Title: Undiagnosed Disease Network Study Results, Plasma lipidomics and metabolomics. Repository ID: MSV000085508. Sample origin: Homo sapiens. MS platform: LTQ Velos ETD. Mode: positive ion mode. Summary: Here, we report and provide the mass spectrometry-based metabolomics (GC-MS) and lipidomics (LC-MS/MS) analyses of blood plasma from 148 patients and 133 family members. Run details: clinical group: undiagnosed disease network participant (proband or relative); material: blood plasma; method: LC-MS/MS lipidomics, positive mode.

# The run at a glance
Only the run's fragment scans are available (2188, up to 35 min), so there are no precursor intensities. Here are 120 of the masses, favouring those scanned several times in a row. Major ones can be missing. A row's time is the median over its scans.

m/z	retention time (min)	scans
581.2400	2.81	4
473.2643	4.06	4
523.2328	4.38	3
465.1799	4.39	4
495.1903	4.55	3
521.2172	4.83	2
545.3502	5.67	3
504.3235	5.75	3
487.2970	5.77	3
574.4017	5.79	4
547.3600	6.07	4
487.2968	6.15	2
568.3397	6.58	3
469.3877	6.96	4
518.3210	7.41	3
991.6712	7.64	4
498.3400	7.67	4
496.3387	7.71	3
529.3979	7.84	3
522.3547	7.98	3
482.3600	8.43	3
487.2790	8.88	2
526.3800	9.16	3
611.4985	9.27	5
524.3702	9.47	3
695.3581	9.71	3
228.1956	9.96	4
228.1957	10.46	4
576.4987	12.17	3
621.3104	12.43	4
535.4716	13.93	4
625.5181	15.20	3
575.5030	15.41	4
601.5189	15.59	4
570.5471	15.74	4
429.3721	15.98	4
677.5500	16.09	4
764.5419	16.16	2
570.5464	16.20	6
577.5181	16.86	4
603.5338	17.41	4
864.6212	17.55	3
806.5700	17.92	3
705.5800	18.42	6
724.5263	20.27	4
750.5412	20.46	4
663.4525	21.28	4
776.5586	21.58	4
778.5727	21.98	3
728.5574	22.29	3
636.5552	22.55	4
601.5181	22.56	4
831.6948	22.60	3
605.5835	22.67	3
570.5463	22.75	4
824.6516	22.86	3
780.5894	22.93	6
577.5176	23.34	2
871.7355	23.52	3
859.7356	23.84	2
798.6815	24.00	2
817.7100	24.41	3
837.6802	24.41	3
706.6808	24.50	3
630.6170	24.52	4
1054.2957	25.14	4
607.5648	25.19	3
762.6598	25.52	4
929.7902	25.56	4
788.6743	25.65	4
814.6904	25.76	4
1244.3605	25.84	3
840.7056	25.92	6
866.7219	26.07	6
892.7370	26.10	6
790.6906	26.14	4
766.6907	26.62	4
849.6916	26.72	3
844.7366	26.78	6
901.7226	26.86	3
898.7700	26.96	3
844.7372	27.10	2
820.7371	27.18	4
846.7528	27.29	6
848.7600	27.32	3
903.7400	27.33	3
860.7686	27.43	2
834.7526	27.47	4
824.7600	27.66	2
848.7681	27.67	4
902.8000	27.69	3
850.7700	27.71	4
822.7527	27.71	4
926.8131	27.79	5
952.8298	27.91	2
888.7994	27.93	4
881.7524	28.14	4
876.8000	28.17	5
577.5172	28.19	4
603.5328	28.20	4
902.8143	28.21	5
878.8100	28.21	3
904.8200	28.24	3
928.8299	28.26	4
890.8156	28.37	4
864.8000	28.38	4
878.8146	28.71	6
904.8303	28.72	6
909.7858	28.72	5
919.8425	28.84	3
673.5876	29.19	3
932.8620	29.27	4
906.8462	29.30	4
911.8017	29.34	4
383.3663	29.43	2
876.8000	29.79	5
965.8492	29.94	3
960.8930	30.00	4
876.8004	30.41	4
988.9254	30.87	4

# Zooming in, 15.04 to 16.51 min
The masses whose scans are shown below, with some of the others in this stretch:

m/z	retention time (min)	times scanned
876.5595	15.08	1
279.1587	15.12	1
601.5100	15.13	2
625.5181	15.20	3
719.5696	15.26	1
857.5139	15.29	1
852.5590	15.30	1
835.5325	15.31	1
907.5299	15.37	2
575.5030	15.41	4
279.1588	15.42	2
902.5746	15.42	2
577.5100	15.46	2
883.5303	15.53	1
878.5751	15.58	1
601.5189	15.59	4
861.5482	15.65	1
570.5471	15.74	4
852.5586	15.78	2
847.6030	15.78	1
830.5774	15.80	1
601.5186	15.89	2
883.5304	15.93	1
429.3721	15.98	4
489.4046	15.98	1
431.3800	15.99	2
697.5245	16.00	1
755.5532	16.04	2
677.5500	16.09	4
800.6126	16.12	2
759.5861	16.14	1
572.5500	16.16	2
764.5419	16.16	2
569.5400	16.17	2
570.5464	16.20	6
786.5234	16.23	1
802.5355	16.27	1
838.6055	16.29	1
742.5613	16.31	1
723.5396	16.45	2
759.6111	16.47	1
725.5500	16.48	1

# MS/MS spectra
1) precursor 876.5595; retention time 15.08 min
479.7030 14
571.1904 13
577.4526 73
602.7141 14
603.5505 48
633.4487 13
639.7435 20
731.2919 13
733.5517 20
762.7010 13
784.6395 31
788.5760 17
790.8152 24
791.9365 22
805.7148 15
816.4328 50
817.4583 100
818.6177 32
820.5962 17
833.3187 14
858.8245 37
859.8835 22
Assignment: Best ion formula, uncertain: C45H83NO13P+. This scan alone may not settle the call. Much of the strong signal is not assigned to this ion.

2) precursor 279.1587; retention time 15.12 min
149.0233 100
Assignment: Ion C16H23O4+, likely [M+H]+ of C16H22O4; structure open. Estimated probability 0.77. Class: Benzene and substituted derivatives.
Peak assignments: 149.0233: C8H5O3+
Structure candidates for C16H22O4 [M+H]+, most likely first: Dibutyl phthalate, CCCCOC(=O)c1ccccc1C(=O)OCCCC 0.29; Diisobutyl phthalate, CC(C)COC(=O)c1ccccc1C(=O)OCC(C)C 0.09; Octyl hydrogen phthalate, CCCCCCCCOC(=O)c1ccccc1C(=O)O 0.06; other 0.56

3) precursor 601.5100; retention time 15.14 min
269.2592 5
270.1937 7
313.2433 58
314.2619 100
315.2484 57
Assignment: Best ion formula, uncertain: C39H67O4+. The selected precursor is its M+2 isotope peak.

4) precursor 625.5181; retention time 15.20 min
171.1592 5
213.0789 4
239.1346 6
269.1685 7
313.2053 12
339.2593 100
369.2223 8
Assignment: Composition C41H69O4+; not identified further. This scan alone may not settle the call. Much of the strong signal is not assigned to this ion.

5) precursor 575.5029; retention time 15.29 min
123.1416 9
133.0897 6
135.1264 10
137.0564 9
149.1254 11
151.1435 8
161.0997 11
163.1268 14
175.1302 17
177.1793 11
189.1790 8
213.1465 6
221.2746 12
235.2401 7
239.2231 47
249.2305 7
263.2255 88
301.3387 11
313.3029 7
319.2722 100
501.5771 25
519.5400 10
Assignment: Best ion formula, uncertain: C37H67O4+. This scan alone may not settle the call. Much of the strong signal is not assigned to this ion.

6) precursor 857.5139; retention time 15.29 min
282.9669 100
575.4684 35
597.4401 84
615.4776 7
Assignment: Best ion formula, uncertain: C43H79NaO13P+. This scan alone may not settle the call. Estimated probability 0.73.
Peak assignments: 615.4776: C42H63O3+; 597.4401: C36H63NaO3P+; 575.4684: C36H63O5+

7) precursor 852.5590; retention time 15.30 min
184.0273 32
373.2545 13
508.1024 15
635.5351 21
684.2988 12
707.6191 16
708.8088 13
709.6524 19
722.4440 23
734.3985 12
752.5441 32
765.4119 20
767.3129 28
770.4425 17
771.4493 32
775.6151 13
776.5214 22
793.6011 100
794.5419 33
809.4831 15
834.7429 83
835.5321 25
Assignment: Best ion formula, uncertain: C43H83NO13P+. This ion alone may not settle the call. Much of the strong signal is not assigned to this ion.

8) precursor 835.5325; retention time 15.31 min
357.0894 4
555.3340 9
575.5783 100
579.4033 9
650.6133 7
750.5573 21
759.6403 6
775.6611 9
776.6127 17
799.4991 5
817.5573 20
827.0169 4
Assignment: Best ion formula, uncertain: C48H76NaO10+. This scan alone may not settle the call. Much of the strong signal is not assigned to this ion.

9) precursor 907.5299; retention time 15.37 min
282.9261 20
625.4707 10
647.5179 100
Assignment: Ion C47H81NaO13P+, likely [M+Na]+ of C47H81O13P; structure open. Estimated probability 0.91. Class: Glycerophospholipids. This scan alone may not settle the call.
Peak assignments: 625.4707: C38H67NaO3P+

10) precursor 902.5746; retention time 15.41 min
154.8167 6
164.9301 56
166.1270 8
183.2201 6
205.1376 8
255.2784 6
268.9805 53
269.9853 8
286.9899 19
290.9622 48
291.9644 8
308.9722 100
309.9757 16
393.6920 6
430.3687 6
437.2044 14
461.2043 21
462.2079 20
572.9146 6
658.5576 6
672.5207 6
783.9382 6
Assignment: Appears at about the same time as scan 9, and the two masses fit one molecule, C47H81O13P, as [M+Na]+ there and [M+NH4]+ here. That would make the ion C47H85NO13P+.

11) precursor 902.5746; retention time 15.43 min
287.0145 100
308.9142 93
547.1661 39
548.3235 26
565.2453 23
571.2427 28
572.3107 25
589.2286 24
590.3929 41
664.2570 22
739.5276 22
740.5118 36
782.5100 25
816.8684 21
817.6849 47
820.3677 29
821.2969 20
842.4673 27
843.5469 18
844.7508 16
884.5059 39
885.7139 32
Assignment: Comes out with scan 9, and together they fit one molecule, C47H81O13P, as [M+Na]+ there and [M+NH4]+ here. So this ion is probably C47H85NO13P+.

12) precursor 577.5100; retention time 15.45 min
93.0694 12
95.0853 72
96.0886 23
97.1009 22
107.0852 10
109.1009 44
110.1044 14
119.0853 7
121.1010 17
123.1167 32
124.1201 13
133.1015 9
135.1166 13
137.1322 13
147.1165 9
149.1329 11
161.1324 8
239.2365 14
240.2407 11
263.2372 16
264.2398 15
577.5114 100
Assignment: Fragments with one fitting formula: 161.1324 C12H17+, 149.1329 C11H17+, 147.1165 C11H15+, 137.1322 C10H17+, 135.1166 C10H15+, 133.1015 C10H13+, 123.1167 C9H15+, 121.1010 C9H13+, 119.0853 C9H11+, 109.1009 C8H13+, 107.0852 C8H11+, 97.1009 C7H13+, 95.0853 C7H11+, 93.0694 C7H9+.

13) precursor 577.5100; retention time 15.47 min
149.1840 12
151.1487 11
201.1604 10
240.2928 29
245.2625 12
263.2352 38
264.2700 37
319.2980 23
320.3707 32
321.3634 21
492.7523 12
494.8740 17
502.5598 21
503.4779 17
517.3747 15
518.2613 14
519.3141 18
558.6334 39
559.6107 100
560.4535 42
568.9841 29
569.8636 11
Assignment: Fragments with one fitting formula: 151.1487 C11H19+.

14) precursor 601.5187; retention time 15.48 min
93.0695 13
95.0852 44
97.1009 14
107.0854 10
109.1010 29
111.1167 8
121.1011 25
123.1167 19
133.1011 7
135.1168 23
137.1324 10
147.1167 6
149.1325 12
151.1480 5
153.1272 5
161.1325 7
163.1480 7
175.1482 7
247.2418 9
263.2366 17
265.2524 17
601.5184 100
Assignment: Ion C39H69O4+, likely [M+H-H2O]+ of C39H70O5; structure open. Estimated probability 0.84.
Peak assignments: 601.5184: precursor; 265.2524: C18H33O+; 263.2366: C18H31O+; 247.2418: C18H31+; 175.1482: C13H19+; 163.1480: C12H19+; 161.1325: C12H17+; 153.1272: C10H17O+; 151.1480: C11H19+; 149.1325: C11H17+; 147.1167: C11H15+; 137.1324: C10H17+; 135.1168: C10H15+; 133.1011: C10H13+; 123.1167: C9H15+; 121.1011: C9H13+; 111.1167: C8H15+; 109.1010: C8H13+; 107.0854: C8H11+; 97.1009: C7H13+; 95.0852: C7H11+; 93.0695: C7H9+

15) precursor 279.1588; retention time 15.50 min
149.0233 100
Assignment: Ion C16H23O4+, likely [M+H]+ of C16H22O4; structure open. Estimated probability 0.98. Class: Benzene and substituted derivatives.
Peak assignments: 149.0233: C8H5O3+

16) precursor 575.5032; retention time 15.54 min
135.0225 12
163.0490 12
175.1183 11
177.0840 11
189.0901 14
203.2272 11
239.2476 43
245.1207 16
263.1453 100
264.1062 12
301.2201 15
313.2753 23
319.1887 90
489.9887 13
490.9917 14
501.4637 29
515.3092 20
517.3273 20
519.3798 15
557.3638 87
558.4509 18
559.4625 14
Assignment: Composition C37H67O4+; not identified further. This scan alone may not settle the call.

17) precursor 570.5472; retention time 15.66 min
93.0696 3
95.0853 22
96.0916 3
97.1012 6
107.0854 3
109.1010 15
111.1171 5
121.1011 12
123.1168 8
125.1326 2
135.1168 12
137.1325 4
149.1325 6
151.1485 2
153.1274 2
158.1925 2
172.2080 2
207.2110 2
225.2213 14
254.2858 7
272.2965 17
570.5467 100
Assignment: Fragments with one fitting formula: 153.1274 C10H17O+, 151.1485 C11H19+, 149.1325 C11H17+, 137.1325 C10H17+, 135.1168 C10H15+, 125.1326 C9H17+, 123.1168 C9H15+, 121.1011 C9H13+, 111.1171 C8H15+, 109.1010 C8H13+, 107.0854 C8H11+, 97.1012 C7H13+, 95.0853 C7H11+, 93.0696 C7H9+.

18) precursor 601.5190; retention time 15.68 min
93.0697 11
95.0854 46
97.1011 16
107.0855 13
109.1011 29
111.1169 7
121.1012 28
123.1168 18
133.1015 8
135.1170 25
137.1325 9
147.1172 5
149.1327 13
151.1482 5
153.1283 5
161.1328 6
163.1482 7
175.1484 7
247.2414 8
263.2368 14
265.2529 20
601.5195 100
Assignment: Ion C39H69O4+, likely [M+H-H2O]+ of C39H70O5; structure open. Estimated probability 0.84.
Peak assignments: 601.5195: precursor; 265.2529: C18H33O+; 263.2368: C18H31O+; 247.2414: C18H31+; 175.1484: C13H19+; 163.1482: C12H19+; 161.1328: C12H17+; 153.1283: C10H17O+; 151.1482: C11H19+; 149.1327: C11H17+; 147.1172: C11H15+; 137.1325: C10H17+; 135.1170: C10H15+; 133.1015: C10H13+; 123.1168: C9H15+; 121.1012: C9H13+; 111.1169: C8H15+; 109.1011: C8H13+; 107.0855: C8H11+; 97.1011: C7H13+; 95.0854: C7H11+; 93.0697: C7H9+

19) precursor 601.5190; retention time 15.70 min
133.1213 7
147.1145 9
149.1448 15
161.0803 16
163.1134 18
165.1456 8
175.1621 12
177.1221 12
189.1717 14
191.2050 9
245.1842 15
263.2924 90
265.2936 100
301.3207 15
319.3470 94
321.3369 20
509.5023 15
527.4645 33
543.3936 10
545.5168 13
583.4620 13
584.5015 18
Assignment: Best ion formula, uncertain: C39H69O4+. This scan alone may not settle the call.

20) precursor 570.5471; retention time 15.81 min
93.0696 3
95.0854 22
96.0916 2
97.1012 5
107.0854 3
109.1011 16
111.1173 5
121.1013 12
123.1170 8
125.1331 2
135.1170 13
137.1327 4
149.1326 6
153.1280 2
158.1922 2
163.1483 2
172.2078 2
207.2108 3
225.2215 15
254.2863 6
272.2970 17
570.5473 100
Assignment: Fragments with one fitting formula: 163.1483 C12H19+, 149.1326 C11H17+, 137.1327 C10H17+, 135.1170 C10H15+, 125.1331 C9H17+, 123.1170 C9H15+, 121.1013 C9H13+, 111.1173 C8H15+, 109.1011 C8H13+, 107.0854 C8H11+, 97.1012 C7H13+, 95.0854 C7H11+, 93.0696 C7H9+.

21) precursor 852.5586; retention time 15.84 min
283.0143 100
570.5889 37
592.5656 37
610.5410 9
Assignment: Best ion formula, uncertain: C48H79NNaO10+. This ion alone may not settle the call. Estimated probability 0.76.
Peak assignments: 610.5410: C37H72NO5+

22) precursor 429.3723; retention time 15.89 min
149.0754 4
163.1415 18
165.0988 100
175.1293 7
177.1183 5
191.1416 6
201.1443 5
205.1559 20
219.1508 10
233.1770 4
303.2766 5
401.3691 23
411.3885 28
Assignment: Composition C29H49O2+; not identified further. This scan alone may not settle the call. Much of the strong signal is not assigned to this ion.

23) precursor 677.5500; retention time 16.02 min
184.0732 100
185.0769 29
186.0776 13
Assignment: Likely inorganic or metal-containing ion. This scan alone may not settle the call. Estimated probability 0.78.

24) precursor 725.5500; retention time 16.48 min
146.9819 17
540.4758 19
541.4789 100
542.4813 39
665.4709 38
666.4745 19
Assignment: Tentatively the lipid SM 34:2;O2 (C39H77N2O6P, [M+Na]+). The selected precursor is its M+2 isotope peak. Estimated probability 0.55.

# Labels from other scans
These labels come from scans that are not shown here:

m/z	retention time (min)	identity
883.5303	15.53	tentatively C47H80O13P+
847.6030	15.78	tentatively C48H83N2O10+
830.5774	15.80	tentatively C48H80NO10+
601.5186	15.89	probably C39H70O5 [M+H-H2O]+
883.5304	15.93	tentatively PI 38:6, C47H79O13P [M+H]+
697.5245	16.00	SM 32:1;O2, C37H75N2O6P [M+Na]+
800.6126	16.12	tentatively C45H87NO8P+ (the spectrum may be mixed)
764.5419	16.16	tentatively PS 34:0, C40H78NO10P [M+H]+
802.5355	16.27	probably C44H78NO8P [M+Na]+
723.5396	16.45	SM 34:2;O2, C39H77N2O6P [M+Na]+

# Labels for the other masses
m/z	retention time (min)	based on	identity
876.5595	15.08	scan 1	tentatively C45H83NO13P+ (the spectrum may be mixed)
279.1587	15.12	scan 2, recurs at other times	probably C16H22O4 [M+H]+ (perhaps background, or a peak's tail)
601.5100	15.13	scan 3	perhaps an isotope peak of C39H67O4+
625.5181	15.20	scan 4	probably C41H69O4+ (the spectrum may be mixed)
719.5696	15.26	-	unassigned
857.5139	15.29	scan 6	tentatively C43H79NaO13P+
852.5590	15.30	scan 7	tentatively C43H83NO13P+ (the spectrum may be mixed)
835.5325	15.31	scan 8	tentatively C48H76NaO10+ (the spectrum may be mixed)
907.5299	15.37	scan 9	probably C47H81O13P [M+Na]+
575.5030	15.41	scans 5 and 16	tentatively C37H67O4+ (the spectrum may be mixed)
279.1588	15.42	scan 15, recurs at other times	probably C16H22O4 [M+H]+ (perhaps background, or a peak's tail)
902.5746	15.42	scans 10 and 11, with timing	probably [M+NH4]+ of the molecule that gives 907.5299 (C47H81O13P)
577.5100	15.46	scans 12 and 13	unassigned
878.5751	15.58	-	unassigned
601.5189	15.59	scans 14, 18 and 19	probably C39H70O5 [M+H-H2O]+
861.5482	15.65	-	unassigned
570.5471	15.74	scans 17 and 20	unassigned
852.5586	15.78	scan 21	tentatively C48H79NNaO10+
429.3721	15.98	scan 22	probably C29H49O2+ (the spectrum may be mixed)
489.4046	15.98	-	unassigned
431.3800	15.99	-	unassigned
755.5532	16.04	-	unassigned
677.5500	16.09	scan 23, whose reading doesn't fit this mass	unassigned
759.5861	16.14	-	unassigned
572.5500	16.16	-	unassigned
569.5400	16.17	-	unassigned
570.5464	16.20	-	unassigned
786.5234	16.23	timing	probably [M+Na]+ of the molecule that gives 764.5419 (tentatively PS 34:0)
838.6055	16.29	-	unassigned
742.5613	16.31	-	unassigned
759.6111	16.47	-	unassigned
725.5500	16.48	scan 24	perhaps an isotope peak of C39H77N2NaO6P+

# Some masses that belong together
- At 15.37 min, 2 masses probably come from one molecule, C47H81O13P: 907.5299 [M+Na]+ and 902.5746 [M+NH4]+.
- At 16.16 min, 2 masses probably come from one molecule, tentatively PS 34:0 (C40H78NO10P): 764.5419 [M+H]+ and 786.5234 [M+Na]+.